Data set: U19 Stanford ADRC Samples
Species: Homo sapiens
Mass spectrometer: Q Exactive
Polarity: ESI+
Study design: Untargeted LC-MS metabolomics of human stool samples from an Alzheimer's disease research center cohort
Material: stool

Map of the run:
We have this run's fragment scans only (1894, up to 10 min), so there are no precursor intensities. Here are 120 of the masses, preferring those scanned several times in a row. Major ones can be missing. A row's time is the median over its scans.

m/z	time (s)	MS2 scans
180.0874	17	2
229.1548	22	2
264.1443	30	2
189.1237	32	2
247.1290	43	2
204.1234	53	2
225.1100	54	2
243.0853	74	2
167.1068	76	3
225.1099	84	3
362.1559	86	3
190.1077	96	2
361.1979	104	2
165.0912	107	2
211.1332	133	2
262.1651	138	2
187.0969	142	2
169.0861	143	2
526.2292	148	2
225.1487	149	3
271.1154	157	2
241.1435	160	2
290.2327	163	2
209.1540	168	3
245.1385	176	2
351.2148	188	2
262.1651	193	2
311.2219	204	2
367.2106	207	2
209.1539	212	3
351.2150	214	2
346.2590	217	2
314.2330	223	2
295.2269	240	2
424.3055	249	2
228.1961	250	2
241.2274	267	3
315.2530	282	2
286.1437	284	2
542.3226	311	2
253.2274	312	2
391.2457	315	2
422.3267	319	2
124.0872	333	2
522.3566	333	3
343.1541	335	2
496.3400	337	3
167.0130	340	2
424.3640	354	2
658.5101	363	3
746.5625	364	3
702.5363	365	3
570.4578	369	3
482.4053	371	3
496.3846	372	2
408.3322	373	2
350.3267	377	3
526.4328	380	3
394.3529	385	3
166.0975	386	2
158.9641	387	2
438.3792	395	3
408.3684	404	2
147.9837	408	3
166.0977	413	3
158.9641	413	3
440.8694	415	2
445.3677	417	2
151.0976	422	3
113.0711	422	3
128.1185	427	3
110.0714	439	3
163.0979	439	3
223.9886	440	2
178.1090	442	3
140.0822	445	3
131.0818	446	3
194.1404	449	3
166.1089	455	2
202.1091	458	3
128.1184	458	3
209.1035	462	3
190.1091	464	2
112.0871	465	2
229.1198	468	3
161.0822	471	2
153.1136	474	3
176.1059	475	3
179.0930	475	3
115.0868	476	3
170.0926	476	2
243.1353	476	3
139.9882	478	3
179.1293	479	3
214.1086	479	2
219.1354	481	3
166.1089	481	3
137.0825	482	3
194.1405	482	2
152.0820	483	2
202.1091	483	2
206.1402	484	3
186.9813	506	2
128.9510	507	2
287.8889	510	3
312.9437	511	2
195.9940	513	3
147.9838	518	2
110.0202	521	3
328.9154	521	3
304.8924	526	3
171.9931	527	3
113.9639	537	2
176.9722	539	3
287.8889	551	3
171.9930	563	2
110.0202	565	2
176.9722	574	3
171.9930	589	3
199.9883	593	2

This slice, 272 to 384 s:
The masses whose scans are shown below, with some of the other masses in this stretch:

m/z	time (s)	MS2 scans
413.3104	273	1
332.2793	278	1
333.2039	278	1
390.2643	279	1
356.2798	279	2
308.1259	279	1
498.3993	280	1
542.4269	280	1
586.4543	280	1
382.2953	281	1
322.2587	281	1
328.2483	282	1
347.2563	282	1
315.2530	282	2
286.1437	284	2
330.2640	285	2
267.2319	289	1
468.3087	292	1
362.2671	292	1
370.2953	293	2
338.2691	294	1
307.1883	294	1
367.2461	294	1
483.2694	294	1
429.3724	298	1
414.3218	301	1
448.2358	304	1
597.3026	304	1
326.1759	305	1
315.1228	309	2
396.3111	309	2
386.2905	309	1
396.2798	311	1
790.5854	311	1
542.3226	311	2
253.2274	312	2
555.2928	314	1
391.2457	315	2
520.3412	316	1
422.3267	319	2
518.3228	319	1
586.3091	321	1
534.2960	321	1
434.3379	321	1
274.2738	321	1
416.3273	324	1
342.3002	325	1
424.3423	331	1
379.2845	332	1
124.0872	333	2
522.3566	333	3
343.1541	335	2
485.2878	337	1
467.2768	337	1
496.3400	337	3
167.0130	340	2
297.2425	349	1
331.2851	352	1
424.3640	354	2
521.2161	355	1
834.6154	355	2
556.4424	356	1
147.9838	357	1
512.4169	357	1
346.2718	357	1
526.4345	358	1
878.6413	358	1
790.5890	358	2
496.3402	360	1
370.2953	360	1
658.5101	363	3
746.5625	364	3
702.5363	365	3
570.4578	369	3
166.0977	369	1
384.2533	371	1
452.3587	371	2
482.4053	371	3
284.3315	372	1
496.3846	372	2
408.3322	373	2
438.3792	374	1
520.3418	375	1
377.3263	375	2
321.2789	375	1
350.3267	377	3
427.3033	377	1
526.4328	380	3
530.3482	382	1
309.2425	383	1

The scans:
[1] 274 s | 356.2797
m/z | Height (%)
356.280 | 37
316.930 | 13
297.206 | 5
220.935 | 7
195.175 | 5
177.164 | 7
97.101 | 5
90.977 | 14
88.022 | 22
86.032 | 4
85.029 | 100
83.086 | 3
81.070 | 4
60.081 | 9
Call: CAR 13:1, C20H37NO4, [M+H]+; acylcarnitine by its class-specific fragments. Double-bond position and branching are not determined.
Fragment ions:
  60.081: C3H10N+
  85.029: C4H5O2+
  97.101: C7H13+
  177.164: C13H21+
  195.175: C13H23O+
  297.206: C17H29O4+
  356.280: precursor

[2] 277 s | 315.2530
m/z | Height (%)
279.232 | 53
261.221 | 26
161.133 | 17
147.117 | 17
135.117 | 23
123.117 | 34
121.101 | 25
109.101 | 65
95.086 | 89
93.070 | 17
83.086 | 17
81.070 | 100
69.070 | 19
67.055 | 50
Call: Ion C18H35O4+, likely [M+H]+ of C18H34O4; structure open.
Fragment ions:
  67.055: C5H7+
  69.070: C5H9+
  81.070: C6H9+
  83.086: C6H11+
  93.070: C7H9+
  95.086: C7H11+
  109.101: C8H13+
  121.101: C9H13+
  123.117: C9H15+
  135.117: C10H15+
  147.117: C11H15+
  161.133: C12H17+
  261.221: C18H29O+
  279.232: C18H31O2+
Structure candidates for C18H34O4 [M+H]+, most likely first:
  0.10 18-hydroxy-(9,10)-epoxy-octadecanoate, O=C(O)CCCCCCCC1OC1CCCCCCCCO
  0.90 not listed

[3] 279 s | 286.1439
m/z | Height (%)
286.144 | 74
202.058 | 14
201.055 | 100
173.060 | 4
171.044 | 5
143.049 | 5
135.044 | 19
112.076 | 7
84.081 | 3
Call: Piperine, C17H19NO3, [M+H]+, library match (level 2). SMILES O=C(C=CC=Cc1ccc2c(c1)OCO2)N1CCCCC1. Compound class: Alkaloids and derivatives.
Fragment ions:
  84.081: C5H10N+ tetrahydropyridinium (piperidine type)
  112.076: C6H10NO+ (piece *C(=O)N1CCCCC1)
  135.044: C8H7O2+
  143.049: C10H7O+
  171.044: C11H7O2+
  173.060: C11H9O2+ (piece *C=CC=Cc1ccc2c(c1)OCO2)
  201.055: C12H9O3+ (piece *C(=O)C=CC=Cc1ccc2c(c1)OCO2)
  286.144: precursor

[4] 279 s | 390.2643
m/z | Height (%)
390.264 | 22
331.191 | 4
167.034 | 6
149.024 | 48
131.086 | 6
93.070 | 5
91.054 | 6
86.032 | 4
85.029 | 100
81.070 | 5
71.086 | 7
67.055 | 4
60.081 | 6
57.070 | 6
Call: Composition C23H36NO4+; not identified further.
Fragment ions:
  57.070: C4H9+
  60.081: C3H10N+
  67.055: C5H7+
  71.086: C5H11+
  81.070: C6H9+
  85.029: C4H5O2+
  91.054: C7H7+
  93.070: C7H9+
  131.086: C10H11+
  149.024: C8H5O3+
  167.034: C8H7O4+
  331.191: C20H27O4+
  390.264: precursor

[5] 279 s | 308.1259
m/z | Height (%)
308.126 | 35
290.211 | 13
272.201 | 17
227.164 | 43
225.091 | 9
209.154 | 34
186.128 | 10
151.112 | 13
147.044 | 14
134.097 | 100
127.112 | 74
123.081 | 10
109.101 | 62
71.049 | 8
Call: Comes out with scan 3, and together they fit one molecule, C17H19NO3, as [M+H]+ there and [M+Na]+ here. That would make the ion C17H19NNaO3+.
Fragment ions:
  71.049: C4H7O+
  109.101: C8H13+
  123.081: C8H11O+
  127.112: C8H15O+
  134.097: C9H12N+
  147.044: C9H7O2+
  151.112: C10H15O+
  186.128: C13H16N+
  225.091: C15H13O2+
  308.126: precursor

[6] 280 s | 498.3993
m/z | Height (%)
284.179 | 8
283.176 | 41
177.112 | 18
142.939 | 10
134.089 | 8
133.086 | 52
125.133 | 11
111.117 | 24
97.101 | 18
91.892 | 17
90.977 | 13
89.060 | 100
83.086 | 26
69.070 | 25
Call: Ion C25H56NO8+, likely [M+NH4]+ of C25H52O8; structure open.
Fragment ions:
  69.070: C5H9+
  83.086: C6H11+
  89.060: C4H9O2+
  97.101: C7H13+
  111.117: C8H15+
  125.133: C9H17+
  133.086: C6H13O3+
  177.112: C8H17O4+
  283.176: C12H27O7+
Structure candidates for C25H52O8 [M+NH4]+, most likely first:
  0.08 CCCCCCCCCCCC(O)COCCOCCOCCOCCOCCOCCO (in silico)
  0.05 CCCCCCCCCCC(O)CCOCCOCCOCCOCCOCCOCCO (in silico)
  0.87 not listed

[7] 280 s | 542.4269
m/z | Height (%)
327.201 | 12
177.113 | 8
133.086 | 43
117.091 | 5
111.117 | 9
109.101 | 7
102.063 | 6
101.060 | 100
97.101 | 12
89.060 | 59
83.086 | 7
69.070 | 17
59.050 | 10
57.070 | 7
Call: Ion C27H60NO9+, likely [M+NH4]+ of C27H56O9; structure open. This scan alone may not settle the call.
Fragment ions:
  57.070: C4H9+
  59.050: C3H7O+
  69.070: C5H9+
  83.086: C6H11+
  89.060: C4H9O2+
  97.101: C7H13+
  101.060: C5H9O2+
  109.101: C8H13+
  111.117: C8H15+
  117.091: C6H13O2+
  133.086: C6H13O3+
  177.113: C8H17O4+
  327.201: C14H31O8+
Structure candidates for C27H56O9 [M+NH4]+, most likely first:
  0.07 CCCCCCCCCCCC(O)COCCOCCOCCOCCOCCOCCOCCO (in silico)
  0.04 CCCCCCCCCCCCOCOCCOCCOCCOCCOCCOCCOCCO
  0.89 not listed

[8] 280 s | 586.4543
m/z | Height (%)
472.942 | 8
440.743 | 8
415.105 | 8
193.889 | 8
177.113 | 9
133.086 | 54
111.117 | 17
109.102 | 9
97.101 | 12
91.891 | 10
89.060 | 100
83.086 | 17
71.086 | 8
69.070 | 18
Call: Ion C29H64NO10+, likely [M+NH4]+ of C29H60O10; structure open.
Fragment ions:
  69.070: C5H9+
  71.086: C5H11+
  83.086: C6H11+
  89.060: C4H9O2+
  97.101: C7H13+
  109.102: C8H13+
  111.117: C8H15+
  133.086: C6H13O3+
  177.113: C8H17O4+
Structure candidates for C29H60O10 [M+NH4]+, most likely first:
  0.11 CCCCCCCCCCCC(O)COCCOCCOCCOCCOCCOCCOCCOCCO (in silico)
  0.05 CCCCCCCCCCCOCCOCCOCCOCCOCCOCCOCCOCCOCCO
  0.84 not listed

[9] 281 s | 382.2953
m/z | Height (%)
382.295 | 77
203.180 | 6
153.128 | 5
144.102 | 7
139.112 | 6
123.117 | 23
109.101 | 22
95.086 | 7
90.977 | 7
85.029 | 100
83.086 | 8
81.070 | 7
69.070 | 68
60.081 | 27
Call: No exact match. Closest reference: CAR 18:2 ([M+H]+ 424.3421), shifted by -42.0470 (-C3H6). Likely C22H39NO4, observed as [M+H]+. Likely change: C3H6 fewer (shorter chain). The scaffold is a hypothesis.
Fragment ions:
  60.081: C3H10N+
  69.070: C5H9+
  81.070: C6H9+
  83.086: C6H11+
  85.029: C4H5O2+
  95.086: C7H11+
  109.101: C8H13+
  123.117: C9H15+
  144.102: C7H14NO2+
  203.180: C15H23+
  382.295: precursor

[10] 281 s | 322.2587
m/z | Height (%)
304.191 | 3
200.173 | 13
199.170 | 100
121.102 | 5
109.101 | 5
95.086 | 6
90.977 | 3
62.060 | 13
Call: Ion C16H36NO5+, likely [M+NH4]+ of C16H32O5; structure open. Much of the strong signal is not assigned to this ion.

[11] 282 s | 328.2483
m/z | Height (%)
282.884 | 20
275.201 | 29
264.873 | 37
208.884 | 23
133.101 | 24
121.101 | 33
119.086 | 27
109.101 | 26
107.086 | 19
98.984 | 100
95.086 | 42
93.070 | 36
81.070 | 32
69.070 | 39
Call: Ion C18H34NO4+, likely [M+NH4]+ of C18H30O4; structure open.
Fragment ions:
  69.070: C5H9+
  81.070: C6H9+
  93.070: C7H9+
  95.086: C7H11+
  107.086: C8H11+
  109.101: C8H13+
  119.086: C9H11+
  121.101: C9H13+
  133.101: C10H13+
  275.201: C18H27O2+

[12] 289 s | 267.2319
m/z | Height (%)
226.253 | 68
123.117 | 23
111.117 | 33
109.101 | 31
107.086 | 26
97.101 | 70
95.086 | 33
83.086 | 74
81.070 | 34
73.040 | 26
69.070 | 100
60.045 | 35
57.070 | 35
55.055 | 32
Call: Tentative composition C17H31O2+. This spectrum alone may not be enough to confirm it.
Fragment ions:
  55.055: C4H7+
  57.070: C4H9+
  69.070: C5H9+
  81.070: C6H9+
  83.086: C6H11+
  95.086: C7H11+
  97.101: C7H13+
  107.086: C8H11+
  109.101: C8H13+
  111.117: C8H15+
  123.117: C9H15+

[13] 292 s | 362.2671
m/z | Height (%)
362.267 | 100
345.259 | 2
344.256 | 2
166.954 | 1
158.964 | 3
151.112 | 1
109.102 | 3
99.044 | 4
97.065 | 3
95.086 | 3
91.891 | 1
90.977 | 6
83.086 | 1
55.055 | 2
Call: Tentative composition C20H37NNaO3+. This ion alone may not settle the call.
Fragment ions:
  55.055: C4H7+
  83.086: C6H11+
  95.086: C7H11+
  97.065: C6H9O+
  99.044: C5H7O2+
  109.102: C8H13+
  151.112: C10H15O+
  344.256: C20H35NNaO2+
  362.267: precursor

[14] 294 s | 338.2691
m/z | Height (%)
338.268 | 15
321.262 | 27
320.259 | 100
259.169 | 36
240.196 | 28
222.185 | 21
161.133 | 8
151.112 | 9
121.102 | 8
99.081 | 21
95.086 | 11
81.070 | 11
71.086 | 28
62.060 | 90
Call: Probably NAE 18:3;O, C20H35NO3, as [M+H]+.
Fragment ions:
  62.060: C2H8NO+
  71.086: C5H11+
  81.070: C6H9+
  95.086: C7H11+
  99.081: C6H11O+
  121.102: C9H13+
  151.112: C10H15O+
  161.133: C12H17+
  222.185: C14H24NO+
  240.196: C14H26NO2+
  320.259: C20H34NO2+
  338.268: precursor

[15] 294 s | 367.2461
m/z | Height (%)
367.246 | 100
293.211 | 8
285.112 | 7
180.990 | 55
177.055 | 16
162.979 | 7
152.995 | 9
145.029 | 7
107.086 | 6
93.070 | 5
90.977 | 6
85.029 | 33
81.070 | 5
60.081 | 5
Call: Small ions: 107.086 C8H11+, 93.070 C7H9+, 85.029 C4H5O2+, 81.070 C6H9+, 60.081 C3H10N+. Commonly read as 85.029 (the acylcarnitine marker), though other structures fit.

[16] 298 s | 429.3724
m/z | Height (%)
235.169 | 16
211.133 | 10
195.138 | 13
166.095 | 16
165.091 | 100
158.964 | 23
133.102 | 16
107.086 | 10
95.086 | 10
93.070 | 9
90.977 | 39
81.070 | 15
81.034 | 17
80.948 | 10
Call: Tentative composition C29H49O2+.
Fragment ions:
  81.034: C5H5O+
  81.070: C6H9+
  93.070: C7H9+
  95.086: C7H11+
  107.086: C8H11+
  133.102: C10H13+
  165.091: C10H13O2+
  195.138: C12H19O2+
  235.169: C15H23O2+

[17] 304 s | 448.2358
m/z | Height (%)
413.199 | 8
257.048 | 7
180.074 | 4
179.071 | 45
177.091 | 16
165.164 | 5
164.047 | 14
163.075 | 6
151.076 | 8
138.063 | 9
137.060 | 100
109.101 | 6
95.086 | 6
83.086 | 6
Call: Small ions: 137.060 C8H9O2+, 109.101 C8H13+, 95.086 C7H11+, 83.086 C6H11+.

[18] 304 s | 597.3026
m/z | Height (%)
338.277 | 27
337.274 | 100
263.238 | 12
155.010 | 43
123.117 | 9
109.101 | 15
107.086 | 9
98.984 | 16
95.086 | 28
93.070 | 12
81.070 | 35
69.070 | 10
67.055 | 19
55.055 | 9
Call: A weak lead: LPI 18:2, C27H49O12P, [M+H]+.
Fragment ions:
  55.055: C4H7+
  67.055: C5H7+
  69.070: C5H9+
  81.070: C6H9+
  93.070: C7H9+
  95.086: C7H11+
  98.984: H4O4P+
  107.086: C8H11+
  109.101: C8H13+
  123.117: C9H15+
  155.010: C3H8O5P+
  263.238: C18H31O+
  337.274: C21H37O3+

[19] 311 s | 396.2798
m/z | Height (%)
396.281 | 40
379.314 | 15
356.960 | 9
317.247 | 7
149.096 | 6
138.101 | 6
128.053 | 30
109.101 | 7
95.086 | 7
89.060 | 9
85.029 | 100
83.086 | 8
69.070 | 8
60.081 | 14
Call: Small ions: 149.096 C10H13O+, 109.101 C8H13+, 95.086 C7H11+, 89.060 C4H9O2+, 85.029 C4H5O2+, 83.086 C6H11+, 69.070 C5H9+, 60.081 C3H10N+. Commonly read as 85.029 (the acylcarnitine marker), though other structures fit.

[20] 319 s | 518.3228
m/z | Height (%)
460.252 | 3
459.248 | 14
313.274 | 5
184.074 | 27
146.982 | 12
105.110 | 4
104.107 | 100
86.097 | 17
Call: C24H50NO7P, seen as [M+Na]+: LPC 16:0. Class: lysophosphatidylcholine.
Fragment ions:
  86.097: C5H12N+
  104.107: C5H14NO+
  146.982: C2H5NaO4P+
  313.274: C19H37O3+
  459.248: C21H41NaO7P+

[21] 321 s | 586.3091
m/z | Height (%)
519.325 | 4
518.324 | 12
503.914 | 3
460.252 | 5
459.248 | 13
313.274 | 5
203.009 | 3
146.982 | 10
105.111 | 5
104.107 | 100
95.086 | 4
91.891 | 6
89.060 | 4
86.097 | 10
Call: Small ions: 104.107 C5H14NO+, 86.097 C5H12N+. Commonly read as 104.107 (choline), though other structures fit.

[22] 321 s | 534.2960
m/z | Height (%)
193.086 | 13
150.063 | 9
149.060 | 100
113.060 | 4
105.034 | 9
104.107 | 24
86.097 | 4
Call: Comes out with scan 20, and together they fit one molecule, C24H50NO7P, as [M+Na]+ there and [M+K]+ here. A weak lead: LPC 16:0, C24H50NO7P, [M+K]+. This ion alone may not settle the call.
Fragment ions:
  86.097: C5H12N+
  104.107: C5H14NO+
  105.034: C7H5O+
  149.060: C9H9O2+
  193.086: C11H13O3+

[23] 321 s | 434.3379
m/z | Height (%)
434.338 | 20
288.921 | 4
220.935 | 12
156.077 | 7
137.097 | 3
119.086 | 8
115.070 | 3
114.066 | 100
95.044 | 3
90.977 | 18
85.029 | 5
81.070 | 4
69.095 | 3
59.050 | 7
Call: Ranked ion formulas (unconfirmed): C25H44N3O3+ 0.84. If right, neutral C25H43N3O3, [M+H]+. Under C25H44N3O3+: peaks explained: 156.077 C6H10N3O2+, 119.086 C9H11+, 114.066 C4H8N3O+, 85.029 C4H5O2+, 81.070 C6H9+, 59.050 C3H7O+.

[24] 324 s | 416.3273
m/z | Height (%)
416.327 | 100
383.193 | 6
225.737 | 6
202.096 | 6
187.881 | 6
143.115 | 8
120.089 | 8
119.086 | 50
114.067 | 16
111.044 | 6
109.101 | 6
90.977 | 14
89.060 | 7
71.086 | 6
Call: Small ions: 119.086 C9H11+, 114.067 C4H8N3O+, 111.044 C6H7O2+, 109.101 C8H13+, 89.060 C4H9O2+, 71.086 C5H11+. Ranked ion formulas (unconfirmed): C25H42N3O2+ 0.30.

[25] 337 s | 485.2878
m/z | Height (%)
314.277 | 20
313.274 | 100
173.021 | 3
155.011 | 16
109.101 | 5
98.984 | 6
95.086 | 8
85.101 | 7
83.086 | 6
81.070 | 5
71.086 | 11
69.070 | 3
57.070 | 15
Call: [M+H]+ of C22H45O9P. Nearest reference: LPG 16:0; the fit is partial.
Fragment ions:
  109.101: C8H13+
  155.011: C3H8O5P+
  173.021: C3H10O6P+
  313.274: C19H37O3+

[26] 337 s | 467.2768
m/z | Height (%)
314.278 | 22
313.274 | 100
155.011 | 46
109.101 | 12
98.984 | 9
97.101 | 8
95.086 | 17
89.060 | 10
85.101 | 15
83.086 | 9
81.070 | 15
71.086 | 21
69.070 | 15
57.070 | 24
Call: Elutes with scan 25, and the two masses fit one molecule, C22H45O9P, as [M+H]+ there and [M+H-H2O]+ here. So this ion is probably C22H44O8P+.
Fragment ions:
  57.070: C4H9+
  69.070: C5H9+
  71.086: C5H11+
  81.070: C6H9+
  83.086: C6H11+
  85.101: C6H13+
  89.060: C4H9O2+
  95.086: C7H11+
  97.101: C7H13+
  98.984: H4O4P+
  109.101: C8H13+
  155.011: C3H8O5P+
  313.274: C19H37O3+

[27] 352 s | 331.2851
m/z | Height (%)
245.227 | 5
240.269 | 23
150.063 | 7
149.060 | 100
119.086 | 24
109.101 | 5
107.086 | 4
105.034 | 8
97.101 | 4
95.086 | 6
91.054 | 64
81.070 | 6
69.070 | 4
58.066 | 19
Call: Small ions: 119.086 C9H11+, 95.086 C7H11+, 91.054 C7H7+, 81.070 C6H9+, 58.066 C3H8N+. Commonly read as 91.054 (benzyl or tropylium), though other structures fit.

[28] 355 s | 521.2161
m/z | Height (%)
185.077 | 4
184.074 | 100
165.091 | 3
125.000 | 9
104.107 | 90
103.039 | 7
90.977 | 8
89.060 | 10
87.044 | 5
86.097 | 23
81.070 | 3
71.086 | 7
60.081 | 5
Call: Small ions: 104.107 C5H14NO+, 103.039 C4H7O3+, 89.060 C4H9O2+, 86.097 C5H12N+, 71.086 C5H11+, 60.081 C3H10N+. Commonly read as 104.107 (choline), though other structures fit.

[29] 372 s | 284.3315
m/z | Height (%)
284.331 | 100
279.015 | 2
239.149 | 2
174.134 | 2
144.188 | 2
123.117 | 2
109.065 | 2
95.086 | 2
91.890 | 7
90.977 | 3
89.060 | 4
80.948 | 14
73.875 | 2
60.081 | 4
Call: Tentative composition C19H42N+.

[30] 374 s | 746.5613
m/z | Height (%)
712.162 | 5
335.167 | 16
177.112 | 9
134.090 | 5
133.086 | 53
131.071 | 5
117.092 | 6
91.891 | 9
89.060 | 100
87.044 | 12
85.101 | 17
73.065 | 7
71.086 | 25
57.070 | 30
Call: Ion C37H80NO13+, likely [M+NH4]+ of C37H76O13; structure open.
Fragment ions:
  57.070: C4H9+
  71.086: C5H11+
  73.065: C4H9O+
  85.101: C6H13+
  87.044: C4H7O2+
  89.060: C4H9O2+
  117.092: C6H13O2+
  131.071: C6H11O3+
  133.086: C6H13O3+
  177.112: C8H17O4+

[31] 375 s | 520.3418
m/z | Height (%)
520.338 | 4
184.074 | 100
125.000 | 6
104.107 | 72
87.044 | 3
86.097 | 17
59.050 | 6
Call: lysophosphatidylcholine; LPC 18:2; C26H50NO7P; [M+H]+.
Fragment ions:
  59.050: C3H7O+
  86.097: C5H12N+
  104.107: C5H14NO+
  125.000: C2H6O4P+
  184.074: C5H15NO4P+
  520.338: precursor

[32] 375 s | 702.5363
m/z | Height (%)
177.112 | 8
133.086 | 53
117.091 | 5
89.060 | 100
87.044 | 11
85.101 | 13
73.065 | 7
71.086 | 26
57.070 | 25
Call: Ion C35H76NO12+, likely [M+NH4]+ of C35H72O12; structure open. Class: Organooxygen compounds.
Fragment ions:
  57.070: C4H9+
  71.086: C5H11+
  73.065: C4H9O+
  85.101: C6H13+
  87.044: C4H7O2+
  89.060: C4H9O2+
  117.091: C6H13O2+
  133.086: C6H13O3+
  177.112: C8H17O4+

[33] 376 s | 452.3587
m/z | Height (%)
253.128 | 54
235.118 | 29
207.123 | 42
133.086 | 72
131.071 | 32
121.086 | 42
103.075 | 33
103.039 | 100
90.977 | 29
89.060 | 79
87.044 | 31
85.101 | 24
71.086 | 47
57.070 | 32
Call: Ion C23H50NO7+, likely [M+NH4]+ of C23H46O7; structure open. Class: Carboxylic acids and derivatives.
Fragment ions:
  57.070: C4H9+
  71.086: C5H11+
  85.101: C6H13+
  87.044: C4H7O2+
  89.060: C4H9O2+
  103.039: C4H7O3+
  103.075: C5H11O2+
  121.086: C5H13O3+
  131.071: C6H11O3+
  133.086: C6H13O3+
  207.123: C9H19O5+
  235.118: C10H19O6+
  253.128: C10H21O7+

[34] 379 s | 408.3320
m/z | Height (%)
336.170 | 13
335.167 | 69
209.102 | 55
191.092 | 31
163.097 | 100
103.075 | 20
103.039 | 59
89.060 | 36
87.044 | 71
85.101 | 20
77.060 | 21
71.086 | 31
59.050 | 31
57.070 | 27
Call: Ion C21H46NO6+, likely [M+NH4]+ of C21H42O6; structure open.
Fragment ions:
  57.070: C4H9+
  59.050: C3H7O+
  71.086: C5H11+
  77.060: C3H9O2+
  85.101: C6H13+
  87.044: C4H7O2+
  103.039: C4H7O3+
  103.075: C5H11O2+
  163.097: C7H15O4+
  191.092: C8H15O5+
  209.102: C8H17O6+

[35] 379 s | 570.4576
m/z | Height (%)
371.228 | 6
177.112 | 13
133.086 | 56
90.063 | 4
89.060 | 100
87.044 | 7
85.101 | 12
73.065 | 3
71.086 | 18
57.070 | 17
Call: Ion C29H64NO9+, likely [M+NH4]+ of C29H60O9; structure open. Class: Organooxygen compounds.
Fragment ions:
  57.070: C4H9+
  71.086: C5H11+
  85.101: C6H13+
  87.044: C4H7O2+
  89.060: C4H9O2+
  133.086: C6H13O3+
  177.112: C8H17O4+
  371.228: C16H35O9+
Structure candidates for C29H60O9 [M+NH4]+, most likely first:
  0.26 CCCCCCCCCCCC(C)OCCOCCOCCOCCOCCOCCOCCOCCO
  0.14 CCCCCCCCCCCCCOCCOCCOCCOCCOCCOCCOCCOCCO
  0.04 CCCCCCCCCCC(CC)OCCOCCOCCOCCOCCOCCOCCOCCO (in silico)
  0.03 CCCCCCC(CCCCCC)OCCOCCOCCOCCOCCOCCOCCOCCO (in silico)
  0.53 not listed

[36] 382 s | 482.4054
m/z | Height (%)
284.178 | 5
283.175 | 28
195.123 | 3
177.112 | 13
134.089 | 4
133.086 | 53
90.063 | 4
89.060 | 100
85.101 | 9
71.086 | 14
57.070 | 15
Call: Ion C25H56NO7+, likely [M+NH4]+ of C25H52O7; structure open. Class: Organooxygen compounds.
Fragment ions:
  57.070: C4H9+
  71.086: C5H11+
  85.101: C6H13+
  283.175: C12H27O7+

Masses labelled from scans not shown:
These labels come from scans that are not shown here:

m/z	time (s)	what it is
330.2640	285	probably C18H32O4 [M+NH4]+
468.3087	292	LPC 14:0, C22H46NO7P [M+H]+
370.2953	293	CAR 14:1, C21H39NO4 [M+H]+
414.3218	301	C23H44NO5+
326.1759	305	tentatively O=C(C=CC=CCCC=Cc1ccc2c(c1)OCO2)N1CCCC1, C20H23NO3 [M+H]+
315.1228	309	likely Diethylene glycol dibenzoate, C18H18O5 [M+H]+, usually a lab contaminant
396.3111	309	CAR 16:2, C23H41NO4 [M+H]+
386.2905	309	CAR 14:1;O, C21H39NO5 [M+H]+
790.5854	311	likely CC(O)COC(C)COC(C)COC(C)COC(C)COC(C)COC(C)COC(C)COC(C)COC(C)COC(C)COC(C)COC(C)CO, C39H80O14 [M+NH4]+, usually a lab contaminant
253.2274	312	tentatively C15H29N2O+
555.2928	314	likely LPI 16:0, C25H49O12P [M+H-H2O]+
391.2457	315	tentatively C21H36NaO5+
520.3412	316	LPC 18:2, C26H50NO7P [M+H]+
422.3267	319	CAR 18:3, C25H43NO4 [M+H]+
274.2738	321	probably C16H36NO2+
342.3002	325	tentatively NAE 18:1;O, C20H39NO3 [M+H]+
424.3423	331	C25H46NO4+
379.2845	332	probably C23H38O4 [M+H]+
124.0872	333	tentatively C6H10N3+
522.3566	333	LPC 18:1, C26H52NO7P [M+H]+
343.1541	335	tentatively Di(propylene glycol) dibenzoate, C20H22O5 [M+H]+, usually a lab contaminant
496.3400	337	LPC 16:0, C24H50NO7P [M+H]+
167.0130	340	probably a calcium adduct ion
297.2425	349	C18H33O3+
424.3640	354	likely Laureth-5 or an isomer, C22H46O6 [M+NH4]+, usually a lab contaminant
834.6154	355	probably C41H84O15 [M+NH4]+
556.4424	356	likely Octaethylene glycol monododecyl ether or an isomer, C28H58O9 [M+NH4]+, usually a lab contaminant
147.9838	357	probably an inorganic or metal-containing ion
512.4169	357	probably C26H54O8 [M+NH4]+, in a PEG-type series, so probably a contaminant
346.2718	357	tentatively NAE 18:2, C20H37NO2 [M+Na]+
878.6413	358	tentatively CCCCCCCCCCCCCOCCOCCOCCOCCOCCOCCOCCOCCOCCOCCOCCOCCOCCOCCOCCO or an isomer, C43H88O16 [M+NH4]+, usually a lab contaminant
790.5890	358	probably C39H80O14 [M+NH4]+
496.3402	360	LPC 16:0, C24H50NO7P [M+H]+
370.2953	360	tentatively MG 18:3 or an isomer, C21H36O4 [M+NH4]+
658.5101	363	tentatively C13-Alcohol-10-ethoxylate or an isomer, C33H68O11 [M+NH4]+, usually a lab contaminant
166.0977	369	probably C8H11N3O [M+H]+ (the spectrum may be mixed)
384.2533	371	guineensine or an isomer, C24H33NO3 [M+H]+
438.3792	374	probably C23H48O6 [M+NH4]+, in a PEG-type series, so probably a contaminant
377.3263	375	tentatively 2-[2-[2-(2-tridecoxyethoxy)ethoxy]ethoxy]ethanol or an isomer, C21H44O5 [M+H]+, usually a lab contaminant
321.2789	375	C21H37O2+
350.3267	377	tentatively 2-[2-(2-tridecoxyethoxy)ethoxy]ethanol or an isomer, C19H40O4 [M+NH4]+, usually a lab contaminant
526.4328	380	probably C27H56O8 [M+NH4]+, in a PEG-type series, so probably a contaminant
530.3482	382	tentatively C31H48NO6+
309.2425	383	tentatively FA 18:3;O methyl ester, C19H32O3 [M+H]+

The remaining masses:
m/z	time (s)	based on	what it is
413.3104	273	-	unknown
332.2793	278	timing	probably [M+NH4]+ of the molecule that gives 315.2530 (C18H34O4)
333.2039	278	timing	probably [M+Na]+ of the molecule that gives 328.2483 (C18H30O4)
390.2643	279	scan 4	C23H36NO4+
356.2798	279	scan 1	CAR 13:1, C20H37NO4 [M+H]+
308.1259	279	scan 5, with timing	probably [M+Na]+ of the molecule that gives 286.1437 (putatively Piperine)
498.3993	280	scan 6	probably C25H52O8 [M+NH4]+
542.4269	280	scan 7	probably C27H56O9 [M+NH4]+
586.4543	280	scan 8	probably C29H60O10 [M+NH4]+
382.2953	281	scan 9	probably C22H39NO4 [M+H]+
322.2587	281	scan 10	probably C16H32O5 [M+NH4]+ (the spectrum may be mixed)
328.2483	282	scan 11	probably C18H30O4 [M+NH4]+
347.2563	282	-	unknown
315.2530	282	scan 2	probably C18H34O4 [M+H]+
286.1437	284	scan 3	putatively Piperine, C17H19NO3 [M+H]+
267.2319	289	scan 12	tentatively C17H31O2+
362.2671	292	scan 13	tentatively C20H37NNaO3+
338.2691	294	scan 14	likely NAE 18:3;O, C20H35NO3 [M+H]+
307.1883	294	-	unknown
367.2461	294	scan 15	unknown
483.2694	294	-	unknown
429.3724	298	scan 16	tentatively C29H49O2+
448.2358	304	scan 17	unknown
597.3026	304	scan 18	tentatively LPI 18:2, C27H49O12P [M+H]+
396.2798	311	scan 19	unknown
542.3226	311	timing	probably [M+Na]+ of the molecule that gives 520.3412 (LPC 18:2)
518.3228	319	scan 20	putatively LPC 16:0, C24H50NO7P [M+Na]+
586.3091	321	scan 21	unknown
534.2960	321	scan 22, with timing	probably [M+K]+ of the molecule that gives 518.3228 (putatively LPC 16:0)
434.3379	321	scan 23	unknown
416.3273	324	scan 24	unknown
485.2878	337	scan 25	tentatively LPG 16:0 or an isomer, C22H45O9P [M+H]+
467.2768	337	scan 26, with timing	probably [M+H-H2O]+ of the molecule that gives 485.2878 (tentatively LPG 16:0 or an isomer)
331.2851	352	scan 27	unknown
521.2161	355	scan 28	unknown
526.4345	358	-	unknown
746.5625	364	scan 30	probably C37H76O13 [M+NH4]+
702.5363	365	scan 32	probably C35H72O12 [M+NH4]+
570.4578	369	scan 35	probably C29H60O9 [M+NH4]+, in a PEG-type series, so probably a contaminant
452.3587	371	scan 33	probably C23H46O7 [M+NH4]+
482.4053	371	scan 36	probably C25H52O7 [M+NH4]+, in a PEG-type series, so probably a contaminant
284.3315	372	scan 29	tentatively C19H42N+
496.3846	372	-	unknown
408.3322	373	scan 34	probably C21H42O6 [M+NH4]+
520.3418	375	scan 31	LPC 18:2, C26H50NO7P [M+H]+
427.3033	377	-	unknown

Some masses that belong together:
- At 282 s, 2 masses probably come from one molecule, C18H30O4: 328.2483 [M+NH4]+ and 333.2039 [M+Na]+.
- At 282 s, 2 masses probably come from one molecule, C18H34O4: 315.2530 [M+H]+ and 332.2793 [M+NH4]+.
- At 284 s, 2 masses probably come from one molecule, putatively Piperine (C17H19NO3): 286.1437 [M+H]+ and 308.1259 [M+Na]+.
- At 316 s, 2 masses probably come from one molecule, LPC 18:2 (C26H50NO7P): 520.3412 [M+H]+ and 542.3226 [M+Na]+.
- At 319 s, 2 masses probably come from one molecule, putatively LPC 16:0 (C24H50NO7P): 518.3228 [M+Na]+ and 534.2960 [M+K]+.
- At 337 s, 2 masses probably come from one molecule, tentatively LPG 16:0 or an isomer (C22H45O9P): 485.2878 [M+H]+ and 467.2768 [M+H-H2O]+.